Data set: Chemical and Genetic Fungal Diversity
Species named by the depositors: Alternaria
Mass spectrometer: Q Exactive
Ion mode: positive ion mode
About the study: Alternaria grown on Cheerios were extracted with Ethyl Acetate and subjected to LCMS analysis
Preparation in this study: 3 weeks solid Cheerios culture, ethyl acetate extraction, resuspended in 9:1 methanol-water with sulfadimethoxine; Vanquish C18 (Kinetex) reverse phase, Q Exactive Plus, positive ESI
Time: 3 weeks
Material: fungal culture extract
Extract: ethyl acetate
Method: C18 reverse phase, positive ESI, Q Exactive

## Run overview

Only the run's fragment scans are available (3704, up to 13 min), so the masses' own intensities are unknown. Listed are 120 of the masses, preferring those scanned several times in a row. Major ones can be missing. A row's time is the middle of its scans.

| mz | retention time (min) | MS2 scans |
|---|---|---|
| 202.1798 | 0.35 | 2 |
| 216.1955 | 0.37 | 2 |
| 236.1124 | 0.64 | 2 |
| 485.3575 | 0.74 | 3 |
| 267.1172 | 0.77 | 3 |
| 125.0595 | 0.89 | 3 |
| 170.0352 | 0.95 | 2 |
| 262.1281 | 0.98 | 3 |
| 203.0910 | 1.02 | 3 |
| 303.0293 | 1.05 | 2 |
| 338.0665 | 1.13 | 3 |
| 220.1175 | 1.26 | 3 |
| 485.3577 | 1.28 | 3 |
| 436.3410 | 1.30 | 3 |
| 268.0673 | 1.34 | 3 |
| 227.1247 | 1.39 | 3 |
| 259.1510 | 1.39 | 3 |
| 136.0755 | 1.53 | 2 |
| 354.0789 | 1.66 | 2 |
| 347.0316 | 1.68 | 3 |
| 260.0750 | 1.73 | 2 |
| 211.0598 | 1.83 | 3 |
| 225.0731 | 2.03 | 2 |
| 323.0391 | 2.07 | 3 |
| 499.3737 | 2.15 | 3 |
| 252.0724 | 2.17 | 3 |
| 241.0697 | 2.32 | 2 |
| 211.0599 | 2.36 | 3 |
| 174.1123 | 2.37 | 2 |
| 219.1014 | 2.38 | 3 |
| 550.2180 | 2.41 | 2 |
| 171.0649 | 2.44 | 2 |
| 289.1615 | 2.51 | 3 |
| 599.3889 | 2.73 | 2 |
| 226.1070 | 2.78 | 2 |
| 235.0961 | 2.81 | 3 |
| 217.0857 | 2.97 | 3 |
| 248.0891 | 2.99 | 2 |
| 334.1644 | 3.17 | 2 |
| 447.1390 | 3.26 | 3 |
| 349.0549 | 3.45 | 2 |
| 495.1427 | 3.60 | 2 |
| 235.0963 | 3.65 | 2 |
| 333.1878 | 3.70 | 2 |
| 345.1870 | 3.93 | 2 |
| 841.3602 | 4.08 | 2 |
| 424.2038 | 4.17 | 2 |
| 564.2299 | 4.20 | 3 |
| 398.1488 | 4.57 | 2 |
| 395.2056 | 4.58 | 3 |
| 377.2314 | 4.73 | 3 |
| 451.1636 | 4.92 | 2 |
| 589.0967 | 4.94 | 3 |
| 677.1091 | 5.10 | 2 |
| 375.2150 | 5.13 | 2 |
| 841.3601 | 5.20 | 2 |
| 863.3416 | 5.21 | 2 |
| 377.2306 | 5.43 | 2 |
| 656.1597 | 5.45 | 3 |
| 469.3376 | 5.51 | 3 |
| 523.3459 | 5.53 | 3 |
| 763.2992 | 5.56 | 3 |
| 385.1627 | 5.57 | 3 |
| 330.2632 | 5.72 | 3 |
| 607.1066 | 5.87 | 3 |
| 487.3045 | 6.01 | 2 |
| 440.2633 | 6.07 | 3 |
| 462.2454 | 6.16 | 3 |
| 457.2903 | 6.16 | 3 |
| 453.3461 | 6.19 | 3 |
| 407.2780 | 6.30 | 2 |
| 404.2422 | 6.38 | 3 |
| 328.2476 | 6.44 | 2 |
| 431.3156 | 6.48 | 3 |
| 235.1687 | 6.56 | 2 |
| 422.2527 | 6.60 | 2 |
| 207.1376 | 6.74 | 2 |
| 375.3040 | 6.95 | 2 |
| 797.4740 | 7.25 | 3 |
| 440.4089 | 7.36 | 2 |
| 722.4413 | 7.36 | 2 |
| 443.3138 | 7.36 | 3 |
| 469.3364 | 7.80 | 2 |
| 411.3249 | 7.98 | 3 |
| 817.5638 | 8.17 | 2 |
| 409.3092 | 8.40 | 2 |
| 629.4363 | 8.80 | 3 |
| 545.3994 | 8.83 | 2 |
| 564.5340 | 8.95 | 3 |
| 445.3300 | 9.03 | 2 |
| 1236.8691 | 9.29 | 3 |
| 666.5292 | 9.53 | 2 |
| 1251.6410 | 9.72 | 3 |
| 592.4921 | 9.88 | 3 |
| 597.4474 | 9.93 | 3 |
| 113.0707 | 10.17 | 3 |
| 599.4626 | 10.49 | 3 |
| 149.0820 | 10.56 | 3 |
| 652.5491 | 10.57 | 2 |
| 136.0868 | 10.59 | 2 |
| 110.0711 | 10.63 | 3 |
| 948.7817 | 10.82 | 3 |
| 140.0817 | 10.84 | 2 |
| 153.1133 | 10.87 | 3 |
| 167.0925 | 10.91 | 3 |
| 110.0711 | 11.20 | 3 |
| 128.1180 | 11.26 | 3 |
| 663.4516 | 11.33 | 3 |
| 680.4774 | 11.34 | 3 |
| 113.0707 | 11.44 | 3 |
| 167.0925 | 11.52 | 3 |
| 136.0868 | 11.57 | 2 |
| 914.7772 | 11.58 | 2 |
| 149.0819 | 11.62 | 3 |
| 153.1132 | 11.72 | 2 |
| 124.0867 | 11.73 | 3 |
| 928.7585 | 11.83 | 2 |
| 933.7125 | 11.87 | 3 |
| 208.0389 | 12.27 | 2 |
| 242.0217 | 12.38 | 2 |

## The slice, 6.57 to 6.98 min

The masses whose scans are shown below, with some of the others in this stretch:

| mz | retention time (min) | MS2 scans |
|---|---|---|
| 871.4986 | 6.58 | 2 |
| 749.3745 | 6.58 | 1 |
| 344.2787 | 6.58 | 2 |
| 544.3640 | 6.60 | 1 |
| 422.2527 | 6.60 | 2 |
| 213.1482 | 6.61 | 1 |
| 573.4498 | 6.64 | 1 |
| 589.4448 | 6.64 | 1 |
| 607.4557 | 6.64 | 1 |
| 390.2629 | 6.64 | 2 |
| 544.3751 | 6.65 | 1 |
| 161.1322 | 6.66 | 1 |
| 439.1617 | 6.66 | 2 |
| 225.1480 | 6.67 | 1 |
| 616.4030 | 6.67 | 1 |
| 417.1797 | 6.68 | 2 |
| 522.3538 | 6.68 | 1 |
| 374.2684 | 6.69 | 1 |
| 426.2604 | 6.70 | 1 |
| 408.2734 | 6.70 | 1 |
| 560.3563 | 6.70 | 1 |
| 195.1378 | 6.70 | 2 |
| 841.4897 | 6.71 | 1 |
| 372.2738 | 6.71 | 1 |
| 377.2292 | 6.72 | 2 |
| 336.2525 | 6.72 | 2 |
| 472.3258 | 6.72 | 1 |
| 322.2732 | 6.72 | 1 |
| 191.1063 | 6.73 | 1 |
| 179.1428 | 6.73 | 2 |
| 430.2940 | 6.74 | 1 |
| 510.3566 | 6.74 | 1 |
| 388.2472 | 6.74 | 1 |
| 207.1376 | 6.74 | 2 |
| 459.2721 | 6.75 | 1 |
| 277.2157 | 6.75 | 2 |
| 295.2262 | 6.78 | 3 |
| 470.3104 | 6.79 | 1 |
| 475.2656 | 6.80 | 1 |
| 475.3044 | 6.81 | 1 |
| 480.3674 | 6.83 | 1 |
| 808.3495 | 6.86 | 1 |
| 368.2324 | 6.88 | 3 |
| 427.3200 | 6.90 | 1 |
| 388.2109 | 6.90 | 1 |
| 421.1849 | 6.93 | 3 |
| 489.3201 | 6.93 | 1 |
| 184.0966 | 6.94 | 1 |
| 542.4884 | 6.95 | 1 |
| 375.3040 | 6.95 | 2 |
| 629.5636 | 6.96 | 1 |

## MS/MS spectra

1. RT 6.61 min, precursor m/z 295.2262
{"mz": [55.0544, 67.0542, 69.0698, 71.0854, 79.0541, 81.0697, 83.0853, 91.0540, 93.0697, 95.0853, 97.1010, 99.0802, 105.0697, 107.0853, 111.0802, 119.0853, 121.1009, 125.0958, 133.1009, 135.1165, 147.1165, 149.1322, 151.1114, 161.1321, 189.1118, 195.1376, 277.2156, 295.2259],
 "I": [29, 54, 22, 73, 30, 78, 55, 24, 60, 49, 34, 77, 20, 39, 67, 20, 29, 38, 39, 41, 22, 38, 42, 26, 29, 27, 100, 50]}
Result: Composition C18H31O3+; not identified further. Estimated probability 1.00. Class: Fatty Acyls.
Peak assignments: 295.2259 precursor | 277.2156 C18H29O2+ (H2O lost) | 195.1376 C12H19O2+ | 161.1321 C12H17+ | 151.1114 C10H15O+ | 149.1322 C11H17+ | 147.1165 C11H15+ | 135.1165 C10H15+ | 133.1009 C10H13+ | 125.0958 C8H13O+ | 121.1009 C9H13+ | 119.0853 C9H11+ | 111.0802 C7H11O+ | 107.0853 C8H11+ | 105.0697 C8H9+ | 99.0802 C6H11O+ | 97.1010 C7H13+ | 95.0853 C7H11+ | 93.0697 C7H9+ | 91.0540 C7H7+ | 83.0853 C6H11+ | 81.0697 C6H9+ | 79.0541 C6H7+ | 71.0854 C5H11+ | 69.0698 C5H9+ | 67.0542 C5H7+ | 55.0544 C4H7+

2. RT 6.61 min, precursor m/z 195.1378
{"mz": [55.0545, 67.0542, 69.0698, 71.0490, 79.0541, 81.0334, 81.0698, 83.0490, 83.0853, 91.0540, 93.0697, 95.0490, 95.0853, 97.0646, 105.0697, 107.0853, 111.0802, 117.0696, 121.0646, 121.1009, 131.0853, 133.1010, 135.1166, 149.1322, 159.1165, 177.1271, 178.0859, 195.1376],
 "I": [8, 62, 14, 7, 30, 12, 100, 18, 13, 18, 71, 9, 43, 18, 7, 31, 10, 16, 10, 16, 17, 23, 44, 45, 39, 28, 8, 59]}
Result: Composition C12H19O2+; not identified further. Estimated probability 1.00.
Peak assignments: 195.1376 precursor | 177.1271 C12H17O+ (H2O lost) | 159.1165 C12H15+ (2 H2O lost) | 149.1322 C11H17+ (CH2O2 lost) | 135.1166 C10H15+ (C2H4O2 lost) | 133.1010 C10H13+ (C2H6O2 lost) | 131.0853 C10H11+ | 121.1009 C9H13+ (C3H6O2 lost) | 121.0646 C8H9O+ (C4H10O lost) | 117.0696 C9H9+ | 111.0802 C7H11O+ (C5H8O lost) | 107.0853 C8H11+ (C4H8O2 lost) | 105.0697 C8H9+ (C4H10O2 lost) | 97.0646 C6H9O+ (C6H10O lost) | 95.0853 C7H11+ | 95.0490 C6H7O+ | 93.0697 C7H9+ | 91.0540 C7H7+ | 83.0853 C6H11+ | 83.0490 C5H7O+ | 81.0698 C6H9+ | 81.0334 C5H5O+ | 79.0541 C6H7+ | 71.0490 C4H7O+ | 69.0698 C5H9+ | 67.0542 C5H7+ | 55.0545 C4H7+

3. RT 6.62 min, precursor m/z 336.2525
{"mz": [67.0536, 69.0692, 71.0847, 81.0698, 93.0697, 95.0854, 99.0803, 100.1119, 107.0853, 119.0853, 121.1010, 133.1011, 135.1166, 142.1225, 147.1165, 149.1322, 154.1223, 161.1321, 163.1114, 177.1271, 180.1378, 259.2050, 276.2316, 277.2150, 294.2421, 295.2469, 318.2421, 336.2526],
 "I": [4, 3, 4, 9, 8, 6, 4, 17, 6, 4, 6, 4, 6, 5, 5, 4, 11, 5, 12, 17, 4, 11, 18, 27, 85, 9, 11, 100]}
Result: Composition C20H34NO3+; not identified further. Estimated probability 0.99.
Peak assignments: 336.2526 precursor | 318.2421 C20H32NO2+ (H2O lost) | 294.2421 C18H32NO2+ (C2H2O lost) | 277.2150 C18H29O2+ (C2H5NO lost) | 276.2316 C18H30NO+ (C2H4O2 lost) | 259.2050 C18H27O+ (C2H7NO2 lost) | 180.1378 C11H18NO+ | 177.1271 C12H17O+ | 163.1114 C11H15O+ | 161.1321 C12H17+ | 154.1223 C9H16NO+ | 149.1322 C11H17+ | 147.1165 C11H15+ | 142.1225 C8H16NO+ | 135.1166 C10H15+ | 133.1011 C10H13+ | 121.1010 C9H13+ | 119.0853 C9H11+ | 107.0853 C8H11+ | 100.1119 C6H14N+ | 99.0803 C6H11O+ | 95.0854 C7H11+ | 93.0697 C7H9+ | 81.0698 C6H9+ | 71.0847 C5H11+ | 69.0692 C5H9+ | 67.0536 C5H7+

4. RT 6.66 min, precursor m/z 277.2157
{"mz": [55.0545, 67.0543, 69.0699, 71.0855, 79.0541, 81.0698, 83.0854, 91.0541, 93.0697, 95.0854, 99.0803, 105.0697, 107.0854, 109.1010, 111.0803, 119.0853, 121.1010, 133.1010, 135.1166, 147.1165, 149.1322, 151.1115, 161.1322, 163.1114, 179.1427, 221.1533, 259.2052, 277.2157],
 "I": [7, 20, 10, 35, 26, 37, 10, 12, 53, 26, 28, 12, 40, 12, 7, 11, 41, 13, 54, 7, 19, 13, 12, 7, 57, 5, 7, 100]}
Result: Composition C18H29O2+; not identified further. Estimated probability 1.00.
Peak assignments: 277.2157 precursor | 259.2052 C18H27O+ (H2O lost) | 221.1533 C14H21O2+ (C4H8 lost) | 179.1427 C12H19O+ (C6H10O lost) | 163.1114 C11H15O+ | 161.1322 C12H17+ | 151.1115 C10H15O+ | 149.1322 C11H17+ | 147.1165 C11H15+ | 135.1166 C10H15+ | 133.1010 C10H13+ | 121.1010 C9H13+ | 119.0853 C9H11+ | 111.0803 C7H11O+ | 109.1010 C8H13+ | 107.0854 C8H11+ | 105.0697 C8H9+ | 99.0803 C6H11O+ | 95.0854 C7H11+ | 93.0697 C7H9+ | 91.0541 C7H7+ | 83.0854 C6H11+ | 81.0698 C6H9+ | 79.0541 C6H7+ | 71.0855 C5H11+ | 69.0699 C5H9+ | 67.0543 C5H7+ | 55.0545 C4H7+

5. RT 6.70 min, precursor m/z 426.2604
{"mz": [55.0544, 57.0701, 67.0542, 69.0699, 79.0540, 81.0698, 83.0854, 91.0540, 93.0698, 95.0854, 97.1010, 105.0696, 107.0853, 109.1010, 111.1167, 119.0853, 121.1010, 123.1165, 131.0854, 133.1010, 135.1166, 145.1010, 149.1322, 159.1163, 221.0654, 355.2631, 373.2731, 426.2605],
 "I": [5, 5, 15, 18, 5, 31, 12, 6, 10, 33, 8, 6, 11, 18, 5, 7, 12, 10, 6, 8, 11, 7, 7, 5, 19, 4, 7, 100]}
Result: By mass alone: 159.1163 C12H15+, 149.1322 C11H17+, 145.1010 C11H13+, 135.1166 C10H15+, 133.1010 C10H13+, 131.0854 C10H11+, 123.1165 C9H15+, 121.1010 C9H13+, 119.0853 C9H11+, 111.1167 C8H15+, 109.1010 C8H13+, 107.0853 C8H11+, 105.0696 C8H9+, 97.1010 C7H13+, 95.0854 C7H11+, 93.0698 C7H9+, 91.0540 C7H7+, 83.0854 C6H11+, 81.0698 C6H9+, 79.0540 C6H7+, 69.0699 C5H9+, 67.0542 C5H7+, 57.0701 C4H9+, 55.0544 C4H7+. Often a marker: 91.0540 (benzyl or tropylium); isomers are possible. Tentative formulas, best first: C19H41NO7P+, score 0.41. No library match.

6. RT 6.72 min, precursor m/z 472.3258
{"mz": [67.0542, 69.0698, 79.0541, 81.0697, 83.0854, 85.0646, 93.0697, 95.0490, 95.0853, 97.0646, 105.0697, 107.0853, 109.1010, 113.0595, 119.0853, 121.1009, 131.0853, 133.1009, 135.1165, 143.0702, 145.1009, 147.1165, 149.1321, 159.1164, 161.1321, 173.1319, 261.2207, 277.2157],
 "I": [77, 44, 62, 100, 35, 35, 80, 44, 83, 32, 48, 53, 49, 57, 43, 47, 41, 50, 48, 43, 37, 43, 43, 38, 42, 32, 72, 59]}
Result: C25H46NO7+; most likely C25H42O7 as [M+NH4]+. No structure assigned. Estimated probability 0.85.
Peak assignments: 277.2157 C18H29O2+ | 261.2207 C18H29O+ | 173.1319 C13H17+ | 161.1321 C12H17+ | 159.1164 C12H15+ | 149.1321 C11H17+ | 147.1165 C11H15+ | 145.1009 C11H13+ | 143.0702 C7H11O3+ | 135.1165 C10H15+ | 133.1009 C10H13+ | 131.0853 C10H11+ | 121.1009 C9H13+ | 119.0853 C9H11+ | 113.0595 C6H9O2+ | 109.1010 C8H13+ | 107.0853 C8H11+ | 105.0697 C8H9+ | 97.0646 C6H9O+ | 95.0853 C7H11+ | 95.0490 C6H7O+ | 93.0697 C7H9+ | 85.0646 C5H9O+ | 83.0854 C6H11+ | 81.0697 C6H9+ | 79.0541 C6H7+ | 69.0698 C5H9+ | 67.0542 C5H7+

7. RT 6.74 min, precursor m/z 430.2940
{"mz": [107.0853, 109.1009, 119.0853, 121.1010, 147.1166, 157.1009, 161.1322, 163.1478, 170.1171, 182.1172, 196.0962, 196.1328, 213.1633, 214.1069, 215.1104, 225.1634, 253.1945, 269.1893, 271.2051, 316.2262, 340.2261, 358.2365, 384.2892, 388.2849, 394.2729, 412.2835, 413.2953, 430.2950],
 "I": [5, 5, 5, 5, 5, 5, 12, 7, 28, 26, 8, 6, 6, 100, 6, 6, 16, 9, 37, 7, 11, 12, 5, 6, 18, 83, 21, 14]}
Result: C26H39NO4, [M+H]+: CCC(C)c1c(O)c(C(=O)C2C3C(C)CC(C)CC3C=CC2C2(C)OC2C)c(O)n1C or an isomer (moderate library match).
Peak assignments: 430.2950 precursor | 412.2835 C26H38NO3+ (H2O lost) | 394.2729 C26H36NO2+ (2 H2O lost) | 388.2849 C24H38NO3+ (C2H2O lost) | 384.2892 C25H38NO2+ (CH2O2 lost) | 358.2365 C22H32NO3+ (C4H8O lost) | 340.2261 C22H30NO2+ (C4H10O2 lost) | 316.2262 C20H30NO2+ | 225.1634 C17H21+ | 214.1069 C10H16NO4+ | 213.1633 C16H21+ | 196.1328 C11H18NO2+ | 196.0962 C10H14NO3+ | 182.1172 C10H16NO2+ | 170.1171 C9H16NO2+ | 163.1478 C12H19+ | 161.1322 C12H17+ | 147.1166 C11H15+ | 121.1010 C9H13+ | 119.0853 C9H11+ | 109.1009 C8H13+ | 107.0853 C8H11+

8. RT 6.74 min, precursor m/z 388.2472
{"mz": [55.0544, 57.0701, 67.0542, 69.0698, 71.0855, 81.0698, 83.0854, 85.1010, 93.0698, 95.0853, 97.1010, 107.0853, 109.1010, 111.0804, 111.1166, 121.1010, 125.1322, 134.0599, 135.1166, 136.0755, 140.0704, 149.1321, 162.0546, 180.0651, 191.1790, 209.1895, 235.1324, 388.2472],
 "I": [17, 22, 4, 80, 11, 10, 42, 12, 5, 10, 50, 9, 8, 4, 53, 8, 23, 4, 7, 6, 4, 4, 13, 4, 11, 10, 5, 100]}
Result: Best ion formula, uncertain: C23H34NO4+. Estimated probability 0.84.
Peak assignments: 388.2472 precursor | 235.1324 C14H19O3+ | 209.1895 C14H25O+ | 191.1790 C14H23+ | 180.0651 C9H10NO3+ | 162.0546 C9H8NO2+ | 149.1321 C11H17+ | 140.0704 C7H10NO2+ | 136.0755 C8H10NO+ | 135.1166 C10H15+ | 134.0599 C8H8NO+ | 125.1322 C9H17+ | 121.1010 C9H13+ | 111.1166 C8H15+ | 111.0804 C7H11O+ | 109.1010 C8H13+ | 107.0853 C8H11+ | 97.1010 C7H13+ | 95.0853 C7H11+ | 93.0698 C7H9+ | 85.1010 C6H13+ | 83.0854 C6H11+ | 81.0698 C6H9+ | 71.0855 C5H11+ | 69.0698 C5H9+ | 67.0542 C5H7+ | 57.0701 C4H9+ | 55.0544 C4H7+

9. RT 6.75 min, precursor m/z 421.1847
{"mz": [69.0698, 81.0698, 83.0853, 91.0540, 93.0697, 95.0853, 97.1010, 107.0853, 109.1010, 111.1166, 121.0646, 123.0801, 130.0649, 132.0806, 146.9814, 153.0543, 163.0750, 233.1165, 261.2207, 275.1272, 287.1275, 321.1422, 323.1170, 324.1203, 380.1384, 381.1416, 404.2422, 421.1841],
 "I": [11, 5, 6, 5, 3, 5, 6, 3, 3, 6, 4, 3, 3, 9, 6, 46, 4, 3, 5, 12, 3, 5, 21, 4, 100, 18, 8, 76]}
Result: C22H29O8+; most likely C22H28O8 as [M+H]+. No structure assigned.

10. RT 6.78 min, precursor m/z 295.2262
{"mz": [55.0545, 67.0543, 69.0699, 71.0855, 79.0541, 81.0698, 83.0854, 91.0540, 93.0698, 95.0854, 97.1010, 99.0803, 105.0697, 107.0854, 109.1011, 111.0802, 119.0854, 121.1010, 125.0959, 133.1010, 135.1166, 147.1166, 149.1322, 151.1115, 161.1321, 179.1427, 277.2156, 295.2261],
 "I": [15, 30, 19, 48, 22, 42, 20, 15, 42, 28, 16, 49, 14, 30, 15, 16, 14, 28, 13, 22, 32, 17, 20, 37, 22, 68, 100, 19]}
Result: Composition C18H31O3+; not identified further. Estimated probability 1.00.
Peak assignments: 295.2261 precursor | 277.2156 C18H29O2+ (H2O lost) | 179.1427 C12H19O+ | 161.1321 C12H17+ | 151.1115 C10H15O+ | 149.1322 C11H17+ | 147.1166 C11H15+ | 135.1166 C10H15+ | 133.1010 C10H13+ | 125.0959 C8H13O+ | 121.1010 C9H13+ | 119.0854 C9H11+ | 111.0802 C7H11O+ | 109.1011 C8H13+ | 107.0854 C8H11+ | 105.0697 C8H9+ | 99.0803 C6H11O+ | 97.1010 C7H13+ | 95.0854 C7H11+ | 93.0698 C7H9+ | 91.0540 C7H7+ | 83.0854 C6H11+ | 81.0698 C6H9+ | 79.0541 C6H7+ | 71.0855 C5H11+ | 69.0699 C5H9+ | 67.0543 C5H7+ | 55.0545 C4H7+

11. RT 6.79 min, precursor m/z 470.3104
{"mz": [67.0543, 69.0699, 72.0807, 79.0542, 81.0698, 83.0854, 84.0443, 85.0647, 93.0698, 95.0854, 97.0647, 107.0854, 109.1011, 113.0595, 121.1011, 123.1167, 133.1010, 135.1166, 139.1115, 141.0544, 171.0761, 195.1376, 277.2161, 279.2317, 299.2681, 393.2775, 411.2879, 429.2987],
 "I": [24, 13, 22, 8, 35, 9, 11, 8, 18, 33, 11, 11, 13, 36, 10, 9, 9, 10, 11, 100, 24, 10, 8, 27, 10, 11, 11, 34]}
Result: Best ion formula, uncertain: C25H44NO7+. Estimated probability 0.67.
Peak assignments: 279.2317 C18H31O2+ | 277.2161 C18H29O2+ | 195.1376 C12H19O2+ | 141.0544 C7H9O3+ | 139.1115 C9H15O+ | 135.1166 C10H15+ | 133.1010 C10H13+ | 123.1167 C9H15+ | 121.1011 C9H13+ | 113.0595 C6H9O2+ | 109.1011 C8H13+ | 107.0854 C8H11+ | 97.0647 C6H9O+ | 95.0854 C7H11+ | 93.0698 C7H9+ | 85.0647 C5H9O+ | 84.0443 C4H6NO+ | 83.0854 C6H11+ | 81.0698 C6H9+ | 79.0542 C6H7+ | 72.0807 C4H10N+ | 69.0699 C5H9+ | 67.0543 C5H7+

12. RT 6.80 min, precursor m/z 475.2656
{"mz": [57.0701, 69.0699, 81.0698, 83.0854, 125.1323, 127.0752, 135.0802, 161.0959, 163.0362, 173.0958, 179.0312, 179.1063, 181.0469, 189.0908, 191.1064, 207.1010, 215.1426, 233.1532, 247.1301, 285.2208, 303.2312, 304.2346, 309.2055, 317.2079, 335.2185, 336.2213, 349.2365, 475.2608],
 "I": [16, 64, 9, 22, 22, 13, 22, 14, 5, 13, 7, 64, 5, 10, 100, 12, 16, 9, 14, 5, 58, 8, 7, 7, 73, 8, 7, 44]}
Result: By mass alone: 135.0802 C9H11O+, 127.0752 C7H11O2+, 125.1323 C9H17+, 83.0854 C6H11+, 81.0698 C6H9+, 69.0699 C5H9+, 57.0701 C4H9+. Tentative formulas, best first: C25H40NaO7+, score 0.20. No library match.

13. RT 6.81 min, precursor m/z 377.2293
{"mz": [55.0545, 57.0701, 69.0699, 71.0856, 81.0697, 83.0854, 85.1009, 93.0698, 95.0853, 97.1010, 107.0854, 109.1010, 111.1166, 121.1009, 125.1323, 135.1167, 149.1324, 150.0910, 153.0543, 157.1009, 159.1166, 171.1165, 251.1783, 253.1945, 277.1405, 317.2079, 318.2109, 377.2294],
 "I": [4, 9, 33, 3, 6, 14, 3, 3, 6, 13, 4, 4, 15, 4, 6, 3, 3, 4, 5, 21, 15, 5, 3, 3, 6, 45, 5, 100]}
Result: C20H34NaO5+; most likely C20H34O5 as [M+Na]+. No structure assigned. Estimated probability 0.93.
Peak assignments: 377.2294 precursor | 317.2079 C18H30NaO3+ (C2H4O2 lost) | 277.1405 C14H22NaO4+ | 253.1945 C19H25+ | 251.1783 C19H23+ | 171.1165 C13H15+ | 159.1166 C12H15+ | 157.1009 C12H13+ | 153.0543 C8H9O3+ | 149.1324 C11H17+ | 135.1167 C10H15+ | 125.1323 C9H17+ | 121.1009 C9H13+ | 111.1166 C8H15+ | 109.1010 C8H13+ | 107.0854 C8H11+ | 97.1010 C7H13+ | 95.0853 C7H11+ | 93.0698 C7H9+ | 85.1009 C6H13+ | 83.0854 C6H11+ | 81.0697 C6H9+ | 71.0856 C5H11+ | 69.0699 C5H9+ | 57.0701 C4H9+ | 55.0545 C4H7+

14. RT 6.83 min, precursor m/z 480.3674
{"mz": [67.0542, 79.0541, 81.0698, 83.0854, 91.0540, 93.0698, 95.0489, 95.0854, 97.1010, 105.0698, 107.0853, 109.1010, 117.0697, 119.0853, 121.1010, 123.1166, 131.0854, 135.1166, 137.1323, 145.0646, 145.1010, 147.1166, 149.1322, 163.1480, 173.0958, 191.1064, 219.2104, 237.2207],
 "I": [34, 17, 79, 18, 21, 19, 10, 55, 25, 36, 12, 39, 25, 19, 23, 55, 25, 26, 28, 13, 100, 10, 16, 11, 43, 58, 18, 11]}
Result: Composition C28H50NO5+; not identified further. Estimated probability 0.97.
Peak assignments: 237.2207 C16H29O+ | 219.2104 C16H27+ | 191.1064 C12H15O2+ | 173.0958 C12H13O+ | 163.1480 C12H19+ | 149.1322 C11H17+ | 147.1166 C11H15+ | 145.1010 C11H13+ | 145.0646 C10H9O+ | 137.1323 C10H17+ | 135.1166 C10H15+ | 131.0854 C10H11+ | 123.1166 C9H15+ | 121.1010 C9H13+ | 119.0853 C9H11+ | 117.0697 C9H9+ | 109.1010 C8H13+ | 107.0853 C8H11+ | 105.0698 C8H9+ | 97.1010 C7H13+ | 95.0854 C7H11+ | 95.0489 C6H7O+ | 93.0698 C7H9+ | 91.0540 C7H7+ | 83.0854 C6H11+ | 81.0698 C6H9+ | 79.0541 C6H7+ | 67.0542 C5H7+

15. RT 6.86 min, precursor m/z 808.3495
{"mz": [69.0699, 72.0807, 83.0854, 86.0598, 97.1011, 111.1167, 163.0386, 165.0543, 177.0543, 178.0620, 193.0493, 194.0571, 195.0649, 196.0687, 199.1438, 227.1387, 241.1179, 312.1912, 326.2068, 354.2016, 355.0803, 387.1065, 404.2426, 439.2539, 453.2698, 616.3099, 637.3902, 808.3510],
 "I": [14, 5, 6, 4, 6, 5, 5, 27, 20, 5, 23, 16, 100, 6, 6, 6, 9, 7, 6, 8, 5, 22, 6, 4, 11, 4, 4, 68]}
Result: By mass alone: 97.1011 C7H13+, 83.0854 C6H11+, 69.0699 C5H9+. No formula scored well. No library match.

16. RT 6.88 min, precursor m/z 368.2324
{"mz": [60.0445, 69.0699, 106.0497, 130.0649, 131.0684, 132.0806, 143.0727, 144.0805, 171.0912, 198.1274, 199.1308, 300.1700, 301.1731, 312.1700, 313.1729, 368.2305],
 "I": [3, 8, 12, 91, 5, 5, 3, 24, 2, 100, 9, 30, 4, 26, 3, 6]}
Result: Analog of Tryprostatin B (CC(C)=CCc1[nH]c2ccccc2c1CC1NC(=O)C2CCCN2C1=O); mass difference +16.0313, +CH4. Formula C22H29N3O2, [M+H]+. The scaffold is a hypothesis.
Peak assignments: 368.2305 precursor | 312.1700 C18H22N3O2+ (C4H8 lost) | 300.1700 C17H22N3O2+ (C5H8 lost) | 198.1274 C14H16N+ | 171.0912 C11H11N2+ | 130.0649 C9H8N+ | 69.0699 C5H9+

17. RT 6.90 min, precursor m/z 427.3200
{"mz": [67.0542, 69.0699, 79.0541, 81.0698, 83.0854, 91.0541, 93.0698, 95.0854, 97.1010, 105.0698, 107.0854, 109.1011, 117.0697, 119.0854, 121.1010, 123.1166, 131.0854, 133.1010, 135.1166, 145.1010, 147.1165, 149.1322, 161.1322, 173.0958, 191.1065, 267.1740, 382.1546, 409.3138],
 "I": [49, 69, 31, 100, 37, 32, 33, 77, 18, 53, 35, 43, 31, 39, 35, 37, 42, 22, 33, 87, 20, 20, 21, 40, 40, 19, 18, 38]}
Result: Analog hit: enoxolone | CC1(C(=O)O)CCC2(C)CCC3(C)C(=CC(=O)C4C5(C)CCC(O)C(C)(C)C5CCC43C)C2C1 | [M+H-H2O]+ | delta -26.0157 | -C2H2. Ion formula C28H43O3+. The formula is firmer than the structure.
Peak assignments: 161.1322 C12H17+ | 149.1322 C11H17+ | 147.1165 C11H15+ | 145.1010 C11H13+ | 135.1166 C10H15+ | 133.1010 C10H13+ | 131.0854 C10H11+ | 123.1166 C9H15+ | 121.1010 C9H13+ | 119.0854 C9H11+ | 117.0697 C9H9+ | 109.1011 C8H13+ | 107.0854 C8H11+ | 105.0698 C8H9+ | 97.1010 C7H13+ | 95.0854 C7H11+ | 93.0698 C7H9+ | 91.0541 C7H7+ | 83.0854 C6H11+ | 81.0698 C6H9+ | 79.0541 C6H7+ | 69.0699 C5H9+ | 67.0542 C5H7+

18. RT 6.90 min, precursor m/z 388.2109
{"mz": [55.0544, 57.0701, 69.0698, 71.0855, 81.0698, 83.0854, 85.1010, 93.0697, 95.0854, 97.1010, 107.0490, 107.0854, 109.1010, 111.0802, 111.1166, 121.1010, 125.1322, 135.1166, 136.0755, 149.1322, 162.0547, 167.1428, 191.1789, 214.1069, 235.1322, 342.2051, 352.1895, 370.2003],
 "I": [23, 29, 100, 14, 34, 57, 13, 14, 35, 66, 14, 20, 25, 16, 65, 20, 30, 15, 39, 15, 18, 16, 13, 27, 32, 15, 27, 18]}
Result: Composition C22H30NO5+; not identified further. Estimated probability 0.96.
Peak assignments: 370.2003 C22H28NO4+ (H2O lost) | 352.1895 C22H26NO3+ (2 H2O lost) | 342.2051 C21H28NO3+ (CH2O2 lost) | 235.1322 C14H19O3+ | 214.1069 C10H16NO4+ | 191.1789 C14H23+ | 167.1428 C11H19O+ | 162.0547 C9H8NO2+ | 149.1322 C11H17+ | 136.0755 C8H10NO+ | 135.1166 C10H15+ | 125.1322 C9H17+ | 121.1010 C9H13+ | 111.1166 C8H15+ | 111.0802 C7H11O+ | 109.1010 C8H13+ | 107.0854 C8H11+ | 107.0490 C7H7O+ | 97.1010 C7H13+ | 95.0854 C7H11+ | 93.0697 C7H9+ | 85.1010 C6H13+ | 83.0854 C6H11+ | 81.0698 C6H9+ | 71.0855 C5H11+ | 69.0698 C5H9+ | 57.0701 C4H9+ | 55.0544 C4H7+

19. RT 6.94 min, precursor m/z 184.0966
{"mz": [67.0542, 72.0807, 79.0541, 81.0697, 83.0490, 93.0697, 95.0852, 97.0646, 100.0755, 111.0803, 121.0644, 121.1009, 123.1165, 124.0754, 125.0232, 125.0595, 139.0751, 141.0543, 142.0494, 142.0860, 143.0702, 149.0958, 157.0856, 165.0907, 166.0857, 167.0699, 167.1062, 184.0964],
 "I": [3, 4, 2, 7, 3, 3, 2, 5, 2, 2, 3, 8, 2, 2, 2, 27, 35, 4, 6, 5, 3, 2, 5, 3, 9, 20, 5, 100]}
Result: Composition C9H14NO3+; not identified further. Estimated probability 1.00.
Peak assignments: 184.0964 precursor | 167.0699 C9H11O3+ (NH3 lost) | 166.0857 C9H12NO2+ (H2O lost) | 157.0856 C8H13O3+ (HCN lost) | 143.0702 C7H11O3+ (C2H3N lost) | 142.0860 C7H12NO2+ (C2H2O lost) | 142.0494 C6H8NO3+ (C3H6 lost) | 141.0543 C7H9O3+ (C2H5N lost) | 139.0751 C8H11O2+ (CH3NO lost) | 125.0595 C7H9O2+ (C2H5NO lost) | 125.0232 C6H5O3+ (C3H9N lost) | 124.0754 C7H10NO+ (C2H4O2 lost) | 121.0644 C8H9O+ (CH5NO2 lost) | 111.0803 C7H11O+ (C2H3NO2 lost) | 100.0755 C5H10NO+ (C4H4O2 lost) | 97.0646 C6H9O+ (C3H5NO2 lost) | 95.0852 C7H11+ (C2H3NO3 lost) | 93.0697 C7H9+ (C2H5NO3 lost) | 83.0490 C5H7O+ | 81.0697 C6H9+ | 79.0541 C6H7+ | 72.0807 C4H10N+ | 67.0542 C5H7+

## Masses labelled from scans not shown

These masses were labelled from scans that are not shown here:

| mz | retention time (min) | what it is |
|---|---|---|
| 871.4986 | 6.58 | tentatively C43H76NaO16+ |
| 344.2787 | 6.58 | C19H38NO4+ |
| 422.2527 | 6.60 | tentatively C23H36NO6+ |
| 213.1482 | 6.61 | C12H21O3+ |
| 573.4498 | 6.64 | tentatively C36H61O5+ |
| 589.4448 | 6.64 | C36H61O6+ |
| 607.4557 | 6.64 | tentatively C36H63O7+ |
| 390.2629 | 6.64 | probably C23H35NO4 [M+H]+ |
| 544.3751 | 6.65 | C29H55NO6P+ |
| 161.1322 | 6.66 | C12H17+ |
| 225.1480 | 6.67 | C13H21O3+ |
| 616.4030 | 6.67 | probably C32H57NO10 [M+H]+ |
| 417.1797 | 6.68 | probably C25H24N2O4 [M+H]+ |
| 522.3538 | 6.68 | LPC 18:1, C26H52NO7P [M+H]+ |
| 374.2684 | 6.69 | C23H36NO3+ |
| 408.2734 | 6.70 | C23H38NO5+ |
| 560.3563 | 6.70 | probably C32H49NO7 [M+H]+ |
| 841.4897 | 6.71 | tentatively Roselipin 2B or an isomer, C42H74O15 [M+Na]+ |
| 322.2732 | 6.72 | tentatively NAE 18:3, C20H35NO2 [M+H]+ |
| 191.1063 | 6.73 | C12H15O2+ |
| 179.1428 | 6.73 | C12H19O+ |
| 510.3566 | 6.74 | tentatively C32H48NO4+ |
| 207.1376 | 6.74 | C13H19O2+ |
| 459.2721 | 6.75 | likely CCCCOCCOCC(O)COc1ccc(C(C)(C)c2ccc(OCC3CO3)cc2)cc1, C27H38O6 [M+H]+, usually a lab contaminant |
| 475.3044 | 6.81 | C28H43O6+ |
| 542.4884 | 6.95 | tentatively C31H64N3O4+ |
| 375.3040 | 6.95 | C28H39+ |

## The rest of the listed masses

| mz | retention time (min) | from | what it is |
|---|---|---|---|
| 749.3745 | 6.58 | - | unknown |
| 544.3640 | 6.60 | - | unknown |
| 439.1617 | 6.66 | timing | probably [M+Na]+ of the molecule that gives 417.1797 (C25H24N2O4) |
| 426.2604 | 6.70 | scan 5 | unknown |
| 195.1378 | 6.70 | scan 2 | C12H19O2+ |
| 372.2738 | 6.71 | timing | probably [M+NH4]+ of the molecule that gives 377.2292 (C20H34O5) |
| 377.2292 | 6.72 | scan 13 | probably C20H34O5 [M+Na]+ |
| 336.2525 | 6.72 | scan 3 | C20H34NO3+ |
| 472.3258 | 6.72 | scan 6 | probably C25H42O7 [M+NH4]+ |
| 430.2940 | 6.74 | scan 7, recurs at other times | tentatively CCC(C)c1c(O)c(C(=O)C2C3C(C)CC(C)CC3C=CC2C2(C)OC2C)c(O)n1C or an isomer, C26H39NO4 [M+H]+ (perhaps background, or a peak's tail) |
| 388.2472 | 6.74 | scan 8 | tentatively C23H34NO4+ |
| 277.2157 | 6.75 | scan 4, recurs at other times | C18H29O2+ (perhaps background, or a peak's tail) |
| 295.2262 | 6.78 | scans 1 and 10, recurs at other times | C18H31O3+ (perhaps background, or a peak's tail) |
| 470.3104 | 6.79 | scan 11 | tentatively C25H44NO7+ |
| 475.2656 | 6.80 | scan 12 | unknown |
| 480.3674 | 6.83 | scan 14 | C28H50NO5+ |
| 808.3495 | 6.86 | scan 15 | unknown |
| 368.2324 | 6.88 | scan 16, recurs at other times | probably C22H29N3O2 [M+H]+ (perhaps background, or a peak's tail) |
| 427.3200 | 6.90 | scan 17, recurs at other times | C28H43O3+ (perhaps background, or a peak's tail) |
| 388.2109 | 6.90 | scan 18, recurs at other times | C22H30NO5+ (perhaps background, or a peak's tail) |
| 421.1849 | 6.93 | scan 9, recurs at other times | probably C22H28O8 [M+H]+ (perhaps background, or a peak's tail) |
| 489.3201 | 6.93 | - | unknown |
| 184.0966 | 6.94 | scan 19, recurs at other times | C9H14NO3+ (perhaps background, or a peak's tail) |
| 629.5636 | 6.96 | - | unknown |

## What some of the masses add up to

- At 6.68 min, 2 masses probably come from one molecule, C25H24N2O4: 417.1797 [M+H]+ and 439.1617 [M+Na]+.
- At 6.72 min, 2 masses probably come from one molecule, C20H34O5: 377.2292 [M+Na]+ and 372.2738 [M+NH4]+.